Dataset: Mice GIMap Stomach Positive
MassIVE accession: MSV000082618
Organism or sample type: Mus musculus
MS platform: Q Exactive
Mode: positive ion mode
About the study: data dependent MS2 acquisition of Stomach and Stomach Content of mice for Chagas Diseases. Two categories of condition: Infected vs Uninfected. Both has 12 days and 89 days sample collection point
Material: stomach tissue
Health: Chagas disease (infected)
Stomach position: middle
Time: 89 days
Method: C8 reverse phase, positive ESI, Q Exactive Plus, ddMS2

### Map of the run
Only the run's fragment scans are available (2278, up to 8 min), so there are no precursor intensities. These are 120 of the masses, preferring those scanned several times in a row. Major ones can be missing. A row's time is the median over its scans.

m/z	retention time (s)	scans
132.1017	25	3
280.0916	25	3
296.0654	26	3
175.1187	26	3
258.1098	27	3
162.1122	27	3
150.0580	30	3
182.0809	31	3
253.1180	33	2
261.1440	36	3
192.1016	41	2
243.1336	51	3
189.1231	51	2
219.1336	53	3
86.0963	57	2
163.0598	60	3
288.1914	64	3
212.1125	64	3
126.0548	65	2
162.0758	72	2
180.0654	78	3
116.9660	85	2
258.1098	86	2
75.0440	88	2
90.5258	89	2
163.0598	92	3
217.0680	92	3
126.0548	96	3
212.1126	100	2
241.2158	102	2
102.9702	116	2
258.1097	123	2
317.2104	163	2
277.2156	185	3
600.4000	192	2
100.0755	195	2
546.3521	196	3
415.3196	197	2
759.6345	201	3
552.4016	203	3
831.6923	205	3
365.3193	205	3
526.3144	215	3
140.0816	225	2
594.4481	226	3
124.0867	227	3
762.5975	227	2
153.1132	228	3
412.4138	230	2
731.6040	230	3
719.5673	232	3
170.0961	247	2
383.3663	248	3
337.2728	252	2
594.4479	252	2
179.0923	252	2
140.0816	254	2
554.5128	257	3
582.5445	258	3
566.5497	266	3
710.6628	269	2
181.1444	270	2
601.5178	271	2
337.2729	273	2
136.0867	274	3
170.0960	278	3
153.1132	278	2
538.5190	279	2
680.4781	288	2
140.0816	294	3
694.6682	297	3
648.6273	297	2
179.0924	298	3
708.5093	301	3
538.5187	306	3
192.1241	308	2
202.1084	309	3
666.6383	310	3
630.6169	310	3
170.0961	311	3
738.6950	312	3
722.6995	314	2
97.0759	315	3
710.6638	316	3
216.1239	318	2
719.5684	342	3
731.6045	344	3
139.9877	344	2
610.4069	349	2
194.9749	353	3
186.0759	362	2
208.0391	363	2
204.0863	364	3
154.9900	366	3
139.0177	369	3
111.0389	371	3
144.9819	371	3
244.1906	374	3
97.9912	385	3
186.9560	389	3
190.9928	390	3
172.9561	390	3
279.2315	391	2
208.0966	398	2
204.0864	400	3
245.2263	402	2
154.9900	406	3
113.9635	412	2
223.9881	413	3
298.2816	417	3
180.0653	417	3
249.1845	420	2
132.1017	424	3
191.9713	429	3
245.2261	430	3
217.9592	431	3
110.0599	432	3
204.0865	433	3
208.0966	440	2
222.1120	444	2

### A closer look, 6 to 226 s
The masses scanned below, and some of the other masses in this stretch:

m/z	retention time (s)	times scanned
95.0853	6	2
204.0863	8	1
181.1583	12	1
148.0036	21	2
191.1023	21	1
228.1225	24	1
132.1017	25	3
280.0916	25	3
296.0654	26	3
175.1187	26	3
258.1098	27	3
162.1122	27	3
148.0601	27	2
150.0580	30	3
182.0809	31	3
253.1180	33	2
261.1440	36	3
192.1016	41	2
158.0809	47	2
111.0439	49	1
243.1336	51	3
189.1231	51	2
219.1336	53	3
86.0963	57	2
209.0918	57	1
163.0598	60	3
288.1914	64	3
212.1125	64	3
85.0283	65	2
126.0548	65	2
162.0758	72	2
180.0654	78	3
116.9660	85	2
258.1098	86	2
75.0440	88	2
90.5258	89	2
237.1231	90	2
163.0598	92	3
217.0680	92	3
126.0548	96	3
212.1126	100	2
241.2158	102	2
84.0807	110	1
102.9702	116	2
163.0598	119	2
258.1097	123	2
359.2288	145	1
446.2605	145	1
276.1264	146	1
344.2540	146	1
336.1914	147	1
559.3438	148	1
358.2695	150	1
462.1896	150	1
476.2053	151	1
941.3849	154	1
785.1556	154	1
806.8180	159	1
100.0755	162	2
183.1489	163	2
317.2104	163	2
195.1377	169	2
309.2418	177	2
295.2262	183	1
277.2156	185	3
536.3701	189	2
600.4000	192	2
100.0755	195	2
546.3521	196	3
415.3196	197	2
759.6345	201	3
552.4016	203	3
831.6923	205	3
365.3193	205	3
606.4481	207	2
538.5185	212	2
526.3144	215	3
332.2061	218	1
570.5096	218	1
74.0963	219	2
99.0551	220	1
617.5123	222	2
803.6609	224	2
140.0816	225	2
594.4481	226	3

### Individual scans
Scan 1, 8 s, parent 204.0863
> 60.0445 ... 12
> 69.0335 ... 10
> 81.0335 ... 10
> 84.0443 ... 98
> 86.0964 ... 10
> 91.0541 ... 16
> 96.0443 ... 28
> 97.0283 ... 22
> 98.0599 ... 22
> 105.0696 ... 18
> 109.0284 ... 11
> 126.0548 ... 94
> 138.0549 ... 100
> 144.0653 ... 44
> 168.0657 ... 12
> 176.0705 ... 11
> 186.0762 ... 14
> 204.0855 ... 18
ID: [M+H-H2O]+, C8H15NO6, CC(=O)NC1C(O)OC(CO)C(O)C1O, N-acetylglucosamine [level 2] The isomer N-Acetyl-D-Mannosamine (CC(=O)NC(C=O)C(O)C(O)C(O)CO) fits about as well.
Peak assignments: m/z 204.0855 precursor | m/z 186.0762 C8H12NO4+ | m/z 168.0657 C8H10NO3+ | m/z 144.0653 C6H10NO3+ | m/z 138.0549 C7H8NO2+ | m/z 126.0548 C6H8NO2+ | m/z 109.0284 C6H5O2+ | m/z 98.0599 C5H8NO+ | m/z 97.0283 C5H5O2+ | m/z 96.0443 C5H6NO+ | m/z 84.0443 C4H6NO+ | m/z 81.0335 C5H5O+ | m/z 69.0335 C4H5O+ | m/z 60.0445 C2H6NO+

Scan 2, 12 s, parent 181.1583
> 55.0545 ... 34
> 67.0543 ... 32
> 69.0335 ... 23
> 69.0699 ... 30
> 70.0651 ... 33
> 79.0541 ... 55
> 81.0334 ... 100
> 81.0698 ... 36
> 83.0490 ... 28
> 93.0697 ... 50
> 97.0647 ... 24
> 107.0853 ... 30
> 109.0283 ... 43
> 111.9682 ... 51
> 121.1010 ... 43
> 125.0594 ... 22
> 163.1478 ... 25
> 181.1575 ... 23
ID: Precursor loses H2O to 163.1478. By mass alone: 163.1478 C12H19+, 121.1010 C9H13+, 107.0853 C8H11+, 97.0647 C6H9O+, 93.0697 C7H9+, 83.0490 C5H7O+, 81.0698 C6H9+, 81.0334 C5H5O+, 79.0541 C6H7+, 69.0699 C5H9+, 69.0335 C4H5O+, 67.0543 C5H7+, 55.0545 C4H7+. Formula: undetermined. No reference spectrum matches.

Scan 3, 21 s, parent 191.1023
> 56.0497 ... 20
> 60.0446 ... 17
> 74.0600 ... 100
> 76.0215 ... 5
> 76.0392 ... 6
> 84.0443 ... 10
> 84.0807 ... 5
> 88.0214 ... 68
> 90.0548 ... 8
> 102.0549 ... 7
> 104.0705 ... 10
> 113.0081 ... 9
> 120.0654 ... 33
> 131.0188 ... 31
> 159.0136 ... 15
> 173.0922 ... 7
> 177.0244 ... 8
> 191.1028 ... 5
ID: C7H15N2O4+; most likely C7H14N2O4 as [M+H]+. No structure assigned. Estimated probability 0.94. Likely class: Carboxylic acids and derivatives.
Structure candidates for C7H14N2O4 [M+H]+, most likely first: alanyl-threonine, CC(N)C(=O)NC(C(=O)O)C(C)O: 0.47 | 2-(3-aminopropanoylamino)-3-hydroxybutanoic acid, CC(O)C(NC(=O)CCN)C(=O)O: 0.03 | something else: 0.50
Peak assignments: m/z 191.1028 precursor | m/z 173.0922 C7H13N2O3+ | m/z 120.0654 C4H10NO3+ | m/z 104.0705 C4H10NO2+ | m/z 102.0549 C4H8NO2+ | m/z 90.0548 C3H8NO2+ | m/z 84.0807 C5H10N+ | m/z 84.0443 C4H6NO+ | m/z 76.0392 C2H6NO2+ | m/z 74.0600 C3H8NO+ | m/z 60.0446 C2H6NO+ | m/z 56.0497 C3H6N+

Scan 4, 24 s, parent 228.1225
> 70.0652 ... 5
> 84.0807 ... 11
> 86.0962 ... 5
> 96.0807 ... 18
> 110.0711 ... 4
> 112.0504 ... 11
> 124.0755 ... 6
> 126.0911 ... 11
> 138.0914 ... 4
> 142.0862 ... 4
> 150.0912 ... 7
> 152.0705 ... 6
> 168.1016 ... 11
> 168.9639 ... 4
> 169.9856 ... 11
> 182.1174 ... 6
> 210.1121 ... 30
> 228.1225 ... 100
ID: Ion formula C11H18NO4+; adduct and structure open. Estimated probability 0.98.
Peak assignments: m/z 228.1225 precursor | m/z 210.1121 C11H16NO3+ | m/z 182.1174 C10H16NO2+ | m/z 168.1016 C9H14NO2+ | m/z 152.0705 C8H10NO2+ | m/z 150.0912 C9H12NO+ | m/z 142.0862 C7H12NO2+ | m/z 138.0914 C8H12NO+ | m/z 126.0911 C7H12NO+ | m/z 124.0755 C7H10NO+ | m/z 96.0807 C6H10N+ | m/z 86.0962 C5H12N+ | m/z 84.0807 C5H10N+ | m/z 70.0652 C4H8N+

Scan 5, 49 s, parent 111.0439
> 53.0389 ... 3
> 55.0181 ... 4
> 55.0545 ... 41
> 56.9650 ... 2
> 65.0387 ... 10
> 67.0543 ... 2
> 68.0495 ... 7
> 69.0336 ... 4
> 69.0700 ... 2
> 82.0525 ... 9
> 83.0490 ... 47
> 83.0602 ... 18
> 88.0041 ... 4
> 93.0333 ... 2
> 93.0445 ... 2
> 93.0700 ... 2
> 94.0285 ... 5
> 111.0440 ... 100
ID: Ion formula C6H7O2+; adduct and structure open. Possibly formed in the source. Estimated probability 1.00.
Peak assignments: m/z 111.0440 precursor | m/z 93.0333 C6H5O+ | m/z 83.0490 C5H7O+ | m/z 69.0336 C4H5O+ | m/z 67.0543 C5H7+ | m/z 65.0387 C5H5+ | m/z 55.0545 C4H7+ | m/z 55.0181 C3H3O+ | m/z 53.0389 C4H5+

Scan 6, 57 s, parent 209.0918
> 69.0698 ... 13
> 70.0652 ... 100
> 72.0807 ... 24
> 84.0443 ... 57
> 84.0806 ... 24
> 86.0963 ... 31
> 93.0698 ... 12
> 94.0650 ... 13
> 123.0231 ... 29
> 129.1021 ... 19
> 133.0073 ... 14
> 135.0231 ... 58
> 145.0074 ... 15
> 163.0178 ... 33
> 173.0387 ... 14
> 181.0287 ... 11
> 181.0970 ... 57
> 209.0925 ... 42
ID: Ion formula C10H13N2O3+; adduct and structure open. Estimated probability 0.90.
Structure candidates, most likely first: Cyclo(Pro-Glu), O=C(O)CCC1NC(=O)C2CCCN2C1=O as [M+H-H2O]+: 0.14 | 1,7-diazatricyclo[7.3.0.03,7]dodecane-2,6,8-trione, O=C1C2CCC(=O)N2C(=O)C2CCCN12 as [M+H]+: 0.07 | PyroGlu-Pro, O=C1CCC(C(=O)N2CCCC2C(=O)O)N1 as [M+H-H2O]+: 0.06 | something else: 0.73
Peak assignments: m/z 209.0925 precursor | m/z 181.0970 C9H13N2O2+ | m/z 94.0650 C6H8N+ | m/z 93.0698 C7H9+ | m/z 84.0806 C5H10N+ | m/z 84.0443 C4H6NO+ | m/z 72.0807 C4H10N+ | m/z 70.0652 C4H8N+ | m/z 69.0698 C5H9+

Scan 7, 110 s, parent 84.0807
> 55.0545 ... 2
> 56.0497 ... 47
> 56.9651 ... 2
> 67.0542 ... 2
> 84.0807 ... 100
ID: Ion formula C5H10N+; adduct and structure open. This scan alone may not settle the call. Estimated probability 0.98.
Peak assignments: m/z 84.0807 precursor | m/z 67.0542 C5H7+ | m/z 56.0497 C3H6N+

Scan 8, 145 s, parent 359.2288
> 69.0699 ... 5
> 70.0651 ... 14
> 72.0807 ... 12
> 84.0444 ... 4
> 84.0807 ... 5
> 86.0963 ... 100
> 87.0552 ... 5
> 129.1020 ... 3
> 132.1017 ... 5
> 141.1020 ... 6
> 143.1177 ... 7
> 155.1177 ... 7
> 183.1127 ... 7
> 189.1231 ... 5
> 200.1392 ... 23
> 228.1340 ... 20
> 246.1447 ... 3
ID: C16H31N4O5+; most likely C16H30N4O5 as [M+H]+. No structure assigned. Estimated probability 0.99.
Structure candidates for C16H30N4O5 [M+H]+, most likely first: Asn-Ile-Ile, CCC(C)C(NC(=O)C(NC(=O)C(N)CC(N)=O)C(C)CC)C(=O)O: 0.10 | Asn-Ile-Leu, CCC(C)C(NC(=O)C(N)CC(N)=O)C(=O)NC(CC(C)C)C(=O)O: 0.04 | Asn-Leu-Ile, CCC(C)C(NC(=O)C(CC(C)C)NC(=O)C(N)CC(N)=O)C(=O)O: 0.04 | something else: 0.82
Peak assignments: m/z 228.1340 C10H18N3O3+ | m/z 200.1392 C9H18N3O2+ | m/z 189.1231 C8H17N2O3+ | m/z 183.1127 C9H15N2O2+ | m/z 155.1177 C8H15N2O+ | m/z 143.1177 C7H15N2O+ | m/z 141.1020 C7H13N2O+ | m/z 132.1017 C6H14NO2+ | m/z 87.0552 C3H7N2O+ | m/z 86.0963 C5H12N+ | m/z 84.0807 C5H10N+ | m/z 72.0807 C4H10N+ | m/z 70.0651 C4H8N+ | m/z 69.0699 C5H9+

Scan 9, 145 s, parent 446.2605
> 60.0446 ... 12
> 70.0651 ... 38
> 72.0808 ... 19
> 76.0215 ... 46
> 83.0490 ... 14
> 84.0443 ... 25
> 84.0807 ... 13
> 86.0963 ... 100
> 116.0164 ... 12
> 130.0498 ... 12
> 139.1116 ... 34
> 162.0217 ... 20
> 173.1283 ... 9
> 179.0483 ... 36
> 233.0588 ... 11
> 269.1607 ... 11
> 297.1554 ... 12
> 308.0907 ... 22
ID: C19H36N5O7+; most likely C19H35N5O7 as [M+H]+. No structure assigned. This scan alone may not settle the call. Estimated probability 0.91.
Structure candidates for C19H35N5O7 [M+H]+, most likely first: CC(C)CC(NC(=O)C(CO)NC(=O)C(CCC(N)=O)NC(=O)C(N)C(C)C)C(=O)O (in silico): 0.09 | CCC(C)C(NC(=O)C(CO)NC(=O)C(CCC(N)=O)NC(=O)C(N)C(C)C)C(=O)O (in silico): 0.05 | something else: 0.86
Peak assignments: m/z 297.1554 C13H21N4O4+ | m/z 269.1607 C12H21N4O3+ | m/z 233.0588 C16H9O2+ | m/z 179.0483 C13H7O+ | m/z 173.1283 C8H17N2O2+ | m/z 139.1116 C9H15O+ | m/z 130.0498 C5H8NO3+ | m/z 86.0963 C5H12N+ | m/z 84.0807 C5H10N+ | m/z 84.0443 C4H6NO+ | m/z 83.0490 C5H7O+ | m/z 72.0808 C4H10N+ | m/z 70.0651 C4H8N+ | m/z 60.0446 C2H6NO+

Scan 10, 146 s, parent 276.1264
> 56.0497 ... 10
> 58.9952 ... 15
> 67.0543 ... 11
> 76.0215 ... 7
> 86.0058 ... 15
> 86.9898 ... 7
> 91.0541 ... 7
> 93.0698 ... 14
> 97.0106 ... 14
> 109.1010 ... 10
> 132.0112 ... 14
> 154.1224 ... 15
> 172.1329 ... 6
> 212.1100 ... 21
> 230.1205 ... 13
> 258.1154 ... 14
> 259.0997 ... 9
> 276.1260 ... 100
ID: [M+H]+ of C12H21NO4S; best candidate, uncertain: 2-(7-carboxyheptyl)-1,3-thiazolidine-4-carboxylic acid, O=C(O)CCCCCCCC1NC(C(=O)O)CS1. Estimated probability 0.68. Likely class: Carboxylic acids and derivatives.
Structure candidates for C12H21NO4S [M+H]+, most likely first: 2-(7-carboxyheptyl)-1,3-thiazolidine-4-carboxylic acid, O=C(O)CCCCCCCC1NC(C(=O)O)CS1: 0.68 | something else: 0.32
Peak assignments: m/z 276.1260 precursor | m/z 259.0997 C12H19O4S+ | m/z 258.1154 C12H20NO3S+ | m/z 230.1205 C11H20NO2S+ | m/z 212.1100 C11H18NOS+ | m/z 172.1329 C9H18NO2+ | m/z 154.1224 C9H16NO+ | m/z 132.0112 C4H6NO2S+ | m/z 109.1010 C8H13+ | m/z 97.0106 C5H5S+ | m/z 93.0698 C7H9+ | m/z 91.0541 C7H7+ | m/z 86.9898 C3H3OS+ | m/z 86.0058 C3H4NS+ | m/z 76.0215 C2H6NS+ | m/z 67.0543 C5H7+ | m/z 58.9952 C2H3S+ | m/z 56.0497 C3H6N+

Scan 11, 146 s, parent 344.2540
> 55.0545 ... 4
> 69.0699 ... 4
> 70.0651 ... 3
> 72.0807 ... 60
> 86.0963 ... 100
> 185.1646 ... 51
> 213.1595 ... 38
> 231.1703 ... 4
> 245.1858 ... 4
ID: C17H34N3O4+; most likely C17H33N3O4 as [M+H]+. No structure assigned. Estimated probability 0.99. Likely class: Polypeptides.
Structure candidates for C17H33N3O4 [M+H]+, most likely first: Val-Ile-Ile, CCC(C)C(NC(=O)C(NC(=O)C(N)C(C)C)C(C)CC)C(=O)O: 0.06 | Val-Ile-Leu, CCC(C)C(NC(=O)C(N)C(C)C)C(=O)NC(CC(C)C)C(=O)O: 0.04 | Val-Leu-Ile, CCC(C)C(NC(=O)C(CC(C)C)NC(=O)C(N)C(C)C)C(=O)O: 0.03 | something else: 0.87
Peak assignments: m/z 231.1703 C11H23N2O3+ | m/z 213.1595 C11H21N2O2+ | m/z 185.1646 C10H21N2O+ | m/z 86.0963 C5H12N+ | m/z 72.0807 C4H10N+ | m/z 55.0545 C4H7+

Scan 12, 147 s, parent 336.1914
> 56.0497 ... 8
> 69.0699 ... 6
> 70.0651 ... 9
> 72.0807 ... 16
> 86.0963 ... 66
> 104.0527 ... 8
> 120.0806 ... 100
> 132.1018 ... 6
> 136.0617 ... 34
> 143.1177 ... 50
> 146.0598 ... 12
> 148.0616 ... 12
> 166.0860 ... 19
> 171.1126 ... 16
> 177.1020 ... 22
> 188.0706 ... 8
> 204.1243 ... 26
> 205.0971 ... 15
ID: C17H26N3O4+; most likely C17H25N3O4 as [M+H]+. No structure assigned. Estimated probability 0.94.
Structure candidates for C17H25N3O4 [M+H]+, most likely first: Gly-Ile-Phe, CCC(C)C(NC(=O)CN)C(=O)NC(Cc1ccccc1)C(=O)O: 0.22 | Gly-Leu-Phe, CC(C)CC(NC(=O)CN)C(=O)NC(Cc1ccccc1)C(=O)O: 0.19 | something else: 0.59
Peak assignments: m/z 205.0971 C11H13N2O2+ | m/z 188.0706 C11H10NO2+ | m/z 177.1020 C10H13N2O+ | m/z 171.1126 C8H15N2O2+ | m/z 166.0860 C9H12NO2+ | m/z 146.0598 C9H8NO+ | m/z 143.1177 C7H15N2O+ | m/z 132.1018 C6H14NO2+ | m/z 120.0806 C8H10N+ | m/z 86.0963 C5H12N+ | m/z 72.0807 C4H10N+ | m/z 70.0651 C4H8N+ | m/z 69.0699 C5H9+ | m/z 56.0497 C3H6N+

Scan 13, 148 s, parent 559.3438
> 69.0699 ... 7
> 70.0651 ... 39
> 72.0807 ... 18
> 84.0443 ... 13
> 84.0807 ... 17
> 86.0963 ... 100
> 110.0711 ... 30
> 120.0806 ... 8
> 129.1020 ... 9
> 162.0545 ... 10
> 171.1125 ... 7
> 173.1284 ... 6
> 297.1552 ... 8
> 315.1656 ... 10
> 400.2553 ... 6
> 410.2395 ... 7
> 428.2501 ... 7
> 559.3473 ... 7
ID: C25H47N6O8+; most likely C25H46N6O8 as [M+H]+. No structure assigned. This scan alone may not settle the call. Estimated probability 0.85.
Peak assignments: m/z 559.3473 precursor | m/z 428.2501 C19H34N5O6+ | m/z 410.2395 C19H32N5O5+ | m/z 400.2553 C18H34N5O5+ | m/z 315.1656 C13H23N4O5+ | m/z 297.1552 C13H21N4O4+ | m/z 173.1284 C8H17N2O2+ | m/z 171.1125 C8H15N2O2+ | m/z 162.0545 C9H8NO2+ | m/z 129.1020 C6H13N2O+ | m/z 120.0806 C8H10N+ | m/z 110.0711 C5H8N3+ | m/z 86.0963 C5H12N+ | m/z 84.0807 C5H10N+ | m/z 84.0443 C4H6NO+ | m/z 72.0807 C4H10N+ | m/z 70.0651 C4H8N+ | m/z 69.0699 C5H9+

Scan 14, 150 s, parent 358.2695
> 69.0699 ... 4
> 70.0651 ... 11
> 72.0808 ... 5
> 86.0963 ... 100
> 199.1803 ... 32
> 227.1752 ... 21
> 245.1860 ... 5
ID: C18H36N3O4+; most likely C18H35N3O4 as [M+H]+. No structure assigned. Estimated probability 0.98.
Structure candidates for C18H35N3O4 [M+H]+, most likely first: Leu-leu-leu, CC(C)CC(N)C(=O)NC(CC(C)C)C(=O)NC(CC(C)C)C(=O)O: 0.15 | Ile-Ile-Ile, CCC(C)C(N)C(=O)NC(C(=O)NC(C(=O)O)C(C)CC)C(C)CC: 0.04 | something else: 0.81
Peak assignments: m/z 245.1860 C12H25N2O3+ | m/z 227.1752 C12H23N2O2+ | m/z 199.1803 C11H23N2O+ | m/z 86.0963 C5H12N+ | m/z 72.0808 C4H10N+ | m/z 70.0651 C4H8N+

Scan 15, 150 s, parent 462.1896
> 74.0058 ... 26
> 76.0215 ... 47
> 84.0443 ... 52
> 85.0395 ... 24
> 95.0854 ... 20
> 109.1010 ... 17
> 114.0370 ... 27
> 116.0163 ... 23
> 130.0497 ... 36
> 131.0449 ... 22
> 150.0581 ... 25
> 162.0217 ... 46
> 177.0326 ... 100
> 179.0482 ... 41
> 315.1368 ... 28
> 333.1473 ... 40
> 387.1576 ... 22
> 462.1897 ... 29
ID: C19H32N3O8S+; most likely C19H31N3O8S as [M+H]+. No structure assigned. Estimated probability 0.86.
Structure candidates for C19H31N3O8S [M+H]+, most likely first: CCCCCC1OC(=O)CC1SCC(NC(=O)CCC(N)C(=O)O)C(=O)NCC(=O)O (in silico): 0.08 | CCCCC=CC(CC(=O)O)SCC(NC(=O)CCC(N)C(=O)O)C(=O)NCC(=O)O (in silico): 0.03 | something else: 0.89
Peak assignments: m/z 462.1897 precursor | m/z 387.1576 C17H27N2O6S+ | m/z 333.1473 C14H25N2O5S+ | m/z 315.1368 C14H23N2O4S+ | m/z 162.0217 C5H8NO3S+ | m/z 150.0581 C5H12NO2S+ | m/z 131.0449 C4H7N2O3+ | m/z 130.0497 C5H8NO3+ | m/z 116.0163 C4H6NOS+ | m/z 114.0370 C5H8NS+ | m/z 109.1010 C8H13+ | m/z 95.0854 C7H11+ | m/z 85.0395 C3H5N2O+ | m/z 84.0443 C4H6NO+ | m/z 76.0215 C2H6NS+ | m/z 74.0058 C2H4NS+

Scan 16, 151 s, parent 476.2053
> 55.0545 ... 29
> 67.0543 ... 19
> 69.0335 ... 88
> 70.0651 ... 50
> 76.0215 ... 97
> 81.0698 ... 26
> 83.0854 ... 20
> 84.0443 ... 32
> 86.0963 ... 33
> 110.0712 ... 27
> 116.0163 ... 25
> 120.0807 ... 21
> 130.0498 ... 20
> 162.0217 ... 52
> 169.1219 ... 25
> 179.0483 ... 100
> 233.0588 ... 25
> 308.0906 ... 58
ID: Ion formula probably C20H34N3O8S+. Estimated probability 0.69.
Structure candidates for C20H33N3O8S [M+H]+, most likely first: CCCCCC1OC1C(CC=O)SCC(NC(=O)CCC(N)C(=O)O)C(=O)NCC(=O)O (in silico): 0.07 | CCCCCC(O)C(C=CC=O)SCC(NC(=O)CCC(N)C(=O)O)C(=O)NCC(=O)O (in silico): 0.04 | something else: 0.89
Peak assignments: m/z 308.0906 C10H18N3O6S+ | m/z 169.1219 C10H17O2+ | m/z 162.0217 C5H8NO3S+ | m/z 130.0498 C5H8NO3+ | m/z 120.0807 C8H10N+ | m/z 116.0163 C4H6NOS+ | m/z 110.0712 C5H8N3+ | m/z 86.0963 C5H12N+ | m/z 84.0443 C4H6NO+ | m/z 83.0854 C6H11+ | m/z 81.0698 C6H9+ | m/z 76.0215 C2H6NS+ | m/z 70.0651 C4H8N+ | m/z 69.0335 C4H5O+ | m/z 67.0543 C5H7+ | m/z 55.0545 C4H7+

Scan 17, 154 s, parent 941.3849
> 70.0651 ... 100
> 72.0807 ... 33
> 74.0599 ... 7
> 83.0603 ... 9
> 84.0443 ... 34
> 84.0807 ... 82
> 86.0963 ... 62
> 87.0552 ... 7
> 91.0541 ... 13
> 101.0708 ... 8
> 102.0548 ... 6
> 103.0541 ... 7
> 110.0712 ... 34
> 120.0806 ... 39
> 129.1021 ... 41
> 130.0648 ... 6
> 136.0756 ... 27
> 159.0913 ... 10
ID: By mass alone: 159.0913 C10H11N2+, 136.0756 C8H10NO+, 130.0648 C9H8N+, 129.1021 C6H13N2O+, 120.0806 C8H10N+, 110.0712 C5H8N3+, 103.0541 C8H7+, 102.0548 C4H8NO2+, 101.0708 C4H9N2O+, 91.0541 C7H7+, 87.0552 C3H7N2O+, 86.0963 C5H12N+, 84.0807 C5H10N+, 84.0443 C4H6NO+, 83.0603 C4H7N2+, 74.0599 C3H8NO+, 72.0807 C4H10N+, 70.0651 C4H8N+. Often a marker: 136.0756 (tyrosine immonium), 120.0806 (phenylalanine immonium), 110.0712 (histidine immonium); isomers are possible. Formula: undetermined. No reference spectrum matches.

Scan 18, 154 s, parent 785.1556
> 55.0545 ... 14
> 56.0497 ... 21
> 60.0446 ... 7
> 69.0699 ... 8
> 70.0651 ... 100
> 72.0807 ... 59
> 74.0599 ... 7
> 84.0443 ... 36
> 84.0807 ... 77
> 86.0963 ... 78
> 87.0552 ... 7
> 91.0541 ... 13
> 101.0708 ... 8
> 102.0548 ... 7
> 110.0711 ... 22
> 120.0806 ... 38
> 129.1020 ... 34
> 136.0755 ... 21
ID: By mass alone: 136.0755 C8H10NO+, 129.1020 C6H13N2O+, 120.0806 C8H10N+, 110.0711 C5H8N3+, 102.0548 C4H8NO2+, 101.0708 C4H9N2O+, 91.0541 C7H7+, 87.0552 C3H7N2O+, 86.0963 C5H12N+, 84.0807 C5H10N+, 84.0443 C4H6NO+, 74.0599 C3H8NO+, 72.0807 C4H10N+, 70.0651 C4H8N+, 69.0699 C5H9+, 60.0446 C2H6NO+, 56.0497 C3H6N+, 55.0545 C4H7+. Often a marker: 136.0755 (tyrosine immonium), 120.0806 (phenylalanine immonium), 110.0711 (histidine immonium); isomers are possible. Formula: undetermined. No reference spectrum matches.

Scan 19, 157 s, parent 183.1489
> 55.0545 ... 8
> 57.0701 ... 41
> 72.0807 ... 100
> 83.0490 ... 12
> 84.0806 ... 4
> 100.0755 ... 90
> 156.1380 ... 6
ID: Ion formula C10H19N2O+; adduct and structure open. Estimated probability 1.00.
Peak assignments: m/z 156.1380 C9H18NO+ | m/z 100.0755 C5H10NO+ | m/z 83.0490 C5H7O+ | m/z 72.0807 C4H10N+ | m/z 57.0701 C4H9+ | m/z 55.0545 C4H7+

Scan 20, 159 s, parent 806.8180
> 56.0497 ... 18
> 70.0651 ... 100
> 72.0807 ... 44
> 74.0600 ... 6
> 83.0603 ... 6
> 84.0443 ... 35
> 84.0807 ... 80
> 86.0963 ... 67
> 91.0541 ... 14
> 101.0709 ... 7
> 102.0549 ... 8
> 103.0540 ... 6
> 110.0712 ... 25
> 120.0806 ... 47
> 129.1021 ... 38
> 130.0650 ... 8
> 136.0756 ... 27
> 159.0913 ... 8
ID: By mass alone: 159.0913 C10H11N2+, 136.0756 C8H10NO+, 130.0650 C9H8N+, 129.1021 C6H13N2O+, 120.0806 C8H10N+, 110.0712 C5H8N3+, 103.0540 C8H7+, 102.0549 C4H8NO2+, 101.0709 C4H9N2O+, 91.0541 C7H7+, 86.0963 C5H12N+, 84.0807 C5H10N+, 84.0443 C4H6NO+, 83.0603 C4H7N2+, 74.0600 C3H8NO+, 72.0807 C4H10N+, 70.0651 C4H8N+, 56.0497 C3H6N+. Often a marker: 136.0756 (tyrosine immonium), 120.0806 (phenylalanine immonium), 110.0712 (histidine immonium); isomers are possible. Formula: undetermined. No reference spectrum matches.

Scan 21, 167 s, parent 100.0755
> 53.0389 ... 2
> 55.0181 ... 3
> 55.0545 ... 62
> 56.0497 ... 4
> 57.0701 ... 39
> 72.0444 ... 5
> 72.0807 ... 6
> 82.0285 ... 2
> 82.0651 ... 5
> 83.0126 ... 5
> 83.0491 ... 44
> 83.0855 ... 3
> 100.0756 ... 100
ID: Ion formula C5H10NO+; adduct and structure open. Estimated probability 1.00.
Peak assignments: m/z 100.0756 precursor | m/z 83.0491 C5H7O+ | m/z 82.0651 C5H8N+ | m/z 72.0807 C4H10N+ | m/z 72.0444 C3H6NO+ | m/z 57.0701 C4H9+ | m/z 56.0497 C3H6N+ | m/z 55.0545 C4H7+ | m/z 55.0181 C3H3O+

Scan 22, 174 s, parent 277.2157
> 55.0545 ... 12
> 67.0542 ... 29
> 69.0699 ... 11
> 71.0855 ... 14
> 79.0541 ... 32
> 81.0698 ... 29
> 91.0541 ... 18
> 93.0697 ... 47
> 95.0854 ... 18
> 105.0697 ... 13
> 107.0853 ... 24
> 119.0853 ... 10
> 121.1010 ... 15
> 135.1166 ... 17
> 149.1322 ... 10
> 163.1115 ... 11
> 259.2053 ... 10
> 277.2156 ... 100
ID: Ion formula C18H29O2+; adduct and structure open. Estimated probability 1.00.
Peak assignments: m/z 277.2156 precursor | m/z 259.2053 C18H27O+ | m/z 163.1115 C11H15O+ | m/z 149.1322 C11H17+ | m/z 135.1166 C10H15+ | m/z 121.1010 C9H13+ | m/z 119.0853 C9H11+ | m/z 107.0853 C8H11+ | m/z 105.0697 C8H9+ | m/z 95.0854 C7H11+ | m/z 93.0697 C7H9+ | m/z 91.0541 C7H7+ | m/z 81.0698 C6H9+ | m/z 79.0541 C6H7+ | m/z 71.0855 C5H11+ | m/z 69.0699 C5H9+ | m/z 67.0542 C5H7+ | m/z 55.0545 C4H7+

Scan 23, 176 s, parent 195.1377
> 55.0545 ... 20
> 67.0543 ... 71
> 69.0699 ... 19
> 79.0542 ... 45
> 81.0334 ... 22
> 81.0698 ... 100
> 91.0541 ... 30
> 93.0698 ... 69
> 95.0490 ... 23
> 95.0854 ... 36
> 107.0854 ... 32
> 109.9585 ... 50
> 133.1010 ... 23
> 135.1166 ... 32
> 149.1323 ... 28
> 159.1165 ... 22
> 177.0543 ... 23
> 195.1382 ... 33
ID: Ion formula C12H19O2+; adduct and structure open. Estimated probability 1.00.
Peak assignments: m/z 195.1382 precursor | m/z 159.1165 C12H15+ | m/z 149.1323 C11H17+ | m/z 135.1166 C10H15+ | m/z 133.1010 C10H13+ | m/z 107.0854 C8H11+ | m/z 95.0854 C7H11+ | m/z 95.0490 C6H7O+ | m/z 93.0698 C7H9+ | m/z 91.0541 C7H7+ | m/z 81.0698 C6H9+ | m/z 81.0334 C5H5O+ | m/z 79.0542 C6H7+ | m/z 69.0699 C5H9+ | m/z 67.0543 C5H7+ | m/z 55.0545 C4H7+

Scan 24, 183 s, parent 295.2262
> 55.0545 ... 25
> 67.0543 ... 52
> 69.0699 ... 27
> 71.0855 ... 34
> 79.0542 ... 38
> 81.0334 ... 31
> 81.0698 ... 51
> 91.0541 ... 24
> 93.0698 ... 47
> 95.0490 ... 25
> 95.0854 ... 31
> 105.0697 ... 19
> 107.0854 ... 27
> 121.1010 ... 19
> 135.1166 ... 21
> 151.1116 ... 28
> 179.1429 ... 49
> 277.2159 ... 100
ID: A weak lead: FA 18:3;O, C18H30O3, [M+H]+. Estimated probability 0.55.
Peak assignments: m/z 277.2159 C18H29O2+ | m/z 179.1429 C12H19O+ | m/z 151.1116 C10H15O+ | m/z 135.1166 C10H15+ | m/z 121.1010 C9H13+ | m/z 107.0854 C8H11+ | m/z 105.0697 C8H9+ | m/z 95.0854 C7H11+ | m/z 95.0490 C6H7O+ | m/z 93.0698 C7H9+ | m/z 91.0541 C7H7+ | m/z 81.0698 C6H9+ | m/z 81.0334 C5H5O+ | m/z 79.0542 C6H7+ | m/z 71.0855 C5H11+ | m/z 69.0699 C5H9+ | m/z 67.0543 C5H7+ | m/z 55.0545 C4H7+

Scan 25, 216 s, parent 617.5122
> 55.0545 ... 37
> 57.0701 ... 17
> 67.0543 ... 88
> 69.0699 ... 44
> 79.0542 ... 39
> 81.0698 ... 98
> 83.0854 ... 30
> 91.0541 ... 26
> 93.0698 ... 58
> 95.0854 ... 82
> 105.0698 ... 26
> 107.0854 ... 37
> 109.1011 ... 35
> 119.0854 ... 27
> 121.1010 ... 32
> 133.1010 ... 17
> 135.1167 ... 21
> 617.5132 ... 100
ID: Ion formula probably C39H69O5+.
Peak assignments: m/z 617.5132 precursor | m/z 135.1167 C10H15+ | m/z 133.1010 C10H13+ | m/z 121.1010 C9H13+ | m/z 119.0854 C9H11+ | m/z 109.1011 C8H13+ | m/z 107.0854 C8H11+ | m/z 105.0698 C8H9+ | m/z 95.0854 C7H11+ | m/z 93.0698 C7H9+ | m/z 91.0541 C7H7+ | m/z 83.0854 C6H11+ | m/z 81.0698 C6H9+ | m/z 79.0542 C6H7+ | m/z 69.0699 C5H9+ | m/z 67.0543 C5H7+ | m/z 57.0701 C4H9+ | m/z 55.0545 C4H7+

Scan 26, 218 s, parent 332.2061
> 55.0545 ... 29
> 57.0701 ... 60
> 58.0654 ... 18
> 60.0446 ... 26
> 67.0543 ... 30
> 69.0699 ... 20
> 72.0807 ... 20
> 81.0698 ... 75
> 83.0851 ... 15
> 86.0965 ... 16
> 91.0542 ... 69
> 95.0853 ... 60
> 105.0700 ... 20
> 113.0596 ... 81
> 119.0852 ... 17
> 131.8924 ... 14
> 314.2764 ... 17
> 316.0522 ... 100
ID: Ion formula probably C16H30NO6+. This scan alone may not settle the call. Estimated probability 0.75.
Peak assignments: m/z 119.0852 C9H11+ | m/z 113.0596 C6H9O2+ | m/z 105.0700 C8H9+ | m/z 95.0853 C7H11+ | m/z 91.0542 C7H7+ | m/z 86.0965 C5H12N+ | m/z 83.0851 C6H11+ | m/z 81.0698 C6H9+ | m/z 72.0807 C4H10N+ | m/z 69.0699 C5H9+ | m/z 67.0543 C5H7+ | m/z 60.0446 C2H6NO+ | m/z 58.0654 C3H8N+ | m/z 57.0701 C4H9+ | m/z 55.0545 C4H7+

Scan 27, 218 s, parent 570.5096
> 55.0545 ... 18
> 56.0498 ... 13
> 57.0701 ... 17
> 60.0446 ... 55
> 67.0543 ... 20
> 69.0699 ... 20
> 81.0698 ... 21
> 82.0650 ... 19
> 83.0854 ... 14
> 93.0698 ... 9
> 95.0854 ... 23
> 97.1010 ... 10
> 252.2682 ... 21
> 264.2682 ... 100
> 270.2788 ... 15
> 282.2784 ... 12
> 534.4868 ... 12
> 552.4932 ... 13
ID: A weak lead: Cer 34:1;O4, C34H67NO5, [M+H]+. Estimated probability 0.84.
Peak assignments: m/z 534.4868 C34H64NO3+ | m/z 282.2784 C18H36NO+ | m/z 270.2788 C17H36NO+ | m/z 264.2682 C18H34N+ | m/z 252.2682 C17H34N+ | m/z 97.1010 C7H13+ | m/z 95.0854 C7H11+ | m/z 93.0698 C7H9+ | m/z 83.0854 C6H11+ | m/z 82.0650 C5H8N+ | m/z 81.0698 C6H9+ | m/z 69.0699 C5H9+ | m/z 67.0543 C5H7+ | m/z 60.0446 C2H6NO+ | m/z 57.0701 C4H9+ | m/z 56.0498 C3H6N+ | m/z 55.0545 C4H7+

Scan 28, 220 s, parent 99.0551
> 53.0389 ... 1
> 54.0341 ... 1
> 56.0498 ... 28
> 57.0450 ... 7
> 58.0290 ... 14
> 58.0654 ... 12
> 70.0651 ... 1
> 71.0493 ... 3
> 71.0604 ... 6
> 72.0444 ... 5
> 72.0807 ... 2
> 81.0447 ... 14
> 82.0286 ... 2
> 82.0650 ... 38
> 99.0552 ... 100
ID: Ion formula C4H7N2O+; adduct and structure open. Estimated probability 1.00.
Peak assignments: m/z 99.0552 precursor | m/z 82.0286 C4H4NO+ | m/z 81.0447 C4H5N2+ | m/z 72.0444 C3H6NO+ | m/z 71.0604 C3H7N2+ | m/z 58.0290 C2H4NO+ | m/z 57.0450 C2H5N2+ | m/z 56.0498 C3H6N+

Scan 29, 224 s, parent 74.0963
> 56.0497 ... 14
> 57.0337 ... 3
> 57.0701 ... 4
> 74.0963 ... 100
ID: Ion formula probably C4H12N+.

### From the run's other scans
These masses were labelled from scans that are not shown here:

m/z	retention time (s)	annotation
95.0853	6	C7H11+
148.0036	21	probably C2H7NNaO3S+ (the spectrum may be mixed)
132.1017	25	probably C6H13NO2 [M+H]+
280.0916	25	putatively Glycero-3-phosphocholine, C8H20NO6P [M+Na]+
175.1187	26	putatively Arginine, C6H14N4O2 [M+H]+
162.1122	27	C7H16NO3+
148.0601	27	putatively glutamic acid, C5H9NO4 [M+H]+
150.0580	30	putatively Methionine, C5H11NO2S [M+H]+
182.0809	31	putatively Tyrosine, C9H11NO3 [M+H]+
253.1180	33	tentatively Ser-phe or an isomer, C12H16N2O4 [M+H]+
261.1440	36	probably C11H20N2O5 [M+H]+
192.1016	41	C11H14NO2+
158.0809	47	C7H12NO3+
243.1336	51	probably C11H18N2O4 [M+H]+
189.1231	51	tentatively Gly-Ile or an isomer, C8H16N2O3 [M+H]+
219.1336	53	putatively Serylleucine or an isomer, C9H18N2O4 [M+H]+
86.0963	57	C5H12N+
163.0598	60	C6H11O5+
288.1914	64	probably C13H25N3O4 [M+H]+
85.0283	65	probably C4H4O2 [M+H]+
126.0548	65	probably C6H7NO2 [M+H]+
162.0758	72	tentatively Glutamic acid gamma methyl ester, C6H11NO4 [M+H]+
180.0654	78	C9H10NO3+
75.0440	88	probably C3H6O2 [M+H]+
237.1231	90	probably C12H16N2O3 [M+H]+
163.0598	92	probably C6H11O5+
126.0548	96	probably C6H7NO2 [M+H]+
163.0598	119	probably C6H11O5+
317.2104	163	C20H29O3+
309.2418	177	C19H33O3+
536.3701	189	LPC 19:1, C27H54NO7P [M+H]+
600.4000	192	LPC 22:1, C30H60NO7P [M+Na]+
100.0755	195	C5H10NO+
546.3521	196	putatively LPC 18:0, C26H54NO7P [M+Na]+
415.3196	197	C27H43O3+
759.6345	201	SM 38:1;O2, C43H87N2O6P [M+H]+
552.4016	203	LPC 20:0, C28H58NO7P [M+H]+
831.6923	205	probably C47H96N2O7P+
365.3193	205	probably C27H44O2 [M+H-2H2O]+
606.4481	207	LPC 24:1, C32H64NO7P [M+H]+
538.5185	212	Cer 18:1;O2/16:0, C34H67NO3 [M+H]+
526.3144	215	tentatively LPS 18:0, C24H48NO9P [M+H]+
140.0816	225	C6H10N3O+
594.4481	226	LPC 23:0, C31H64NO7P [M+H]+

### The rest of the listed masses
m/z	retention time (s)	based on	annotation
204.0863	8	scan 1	putatively N-acetylglucosamine or an isomer, C8H15NO6 [M+H-H2O]+
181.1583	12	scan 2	unlabelled
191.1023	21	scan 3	probably C7H14N2O4 [M+H]+
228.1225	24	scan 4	C11H18NO4+
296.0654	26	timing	probably [M+K]+ of the molecule that gives 280.0916 (putatively Glycero-3-phosphocholine)
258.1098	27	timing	probably [M+H]+ of the molecule that gives 280.0916 (putatively Glycero-3-phosphocholine)
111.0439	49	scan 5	C6H7O2+
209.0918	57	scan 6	C10H13N2O3+
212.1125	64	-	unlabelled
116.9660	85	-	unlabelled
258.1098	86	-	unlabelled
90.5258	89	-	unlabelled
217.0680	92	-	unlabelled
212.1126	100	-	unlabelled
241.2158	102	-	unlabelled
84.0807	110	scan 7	probably C5H10N+
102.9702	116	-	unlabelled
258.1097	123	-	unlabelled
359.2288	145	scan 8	probably C16H30N4O5 [M+H]+
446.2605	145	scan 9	probably C19H35N5O7 [M+H]+
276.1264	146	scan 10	tentatively 2-(7-carboxyheptyl)-1,3-thiazolidine-4-carboxylic acid, C12H21NO4S [M+H]+
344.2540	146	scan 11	probably C17H33N3O4 [M+H]+
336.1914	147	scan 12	probably C17H25N3O4 [M+H]+
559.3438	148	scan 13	probably C25H46N6O8 [M+H]+
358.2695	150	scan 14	probably C18H35N3O4 [M+H]+
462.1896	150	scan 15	probably C19H31N3O8S [M+H]+
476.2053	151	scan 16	tentatively C20H34N3O8S+
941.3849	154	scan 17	unlabelled
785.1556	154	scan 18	unlabelled
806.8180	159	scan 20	unlabelled
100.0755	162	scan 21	C5H10NO+
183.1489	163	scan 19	C10H19N2O+
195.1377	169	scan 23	C12H19O2+
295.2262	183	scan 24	tentatively FA 18:3;O, C18H30O3 [M+H]+
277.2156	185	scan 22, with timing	probably [M+H-H2O]+ of the molecule that gives 295.2262 (tentatively FA 18:3;O)
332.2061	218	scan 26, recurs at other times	tentatively C16H30NO6+ (perhaps background, or a peak's tail)
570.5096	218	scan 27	tentatively Cer 34:1;O4, C34H67NO5 [M+H]+
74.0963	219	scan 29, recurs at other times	tentatively C4H12N+ (perhaps background, or a peak's tail)
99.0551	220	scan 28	C4H7N2O+
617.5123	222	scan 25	tentatively C39H69O5+
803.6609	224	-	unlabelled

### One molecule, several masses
- At 25 s, 3 masses probably come from one molecule, putatively Glycero-3-phosphocholine (C8H20NO6P): 280.0916 [M+Na]+, 258.1098 [M+H]+ and 296.0654 [M+K]+.
- At 183 s, 2 masses probably come from one molecule, tentatively FA 18:3;O (C18H30O3): 295.2262 [M+H]+ and 277.2156 [M+H-H2O]+.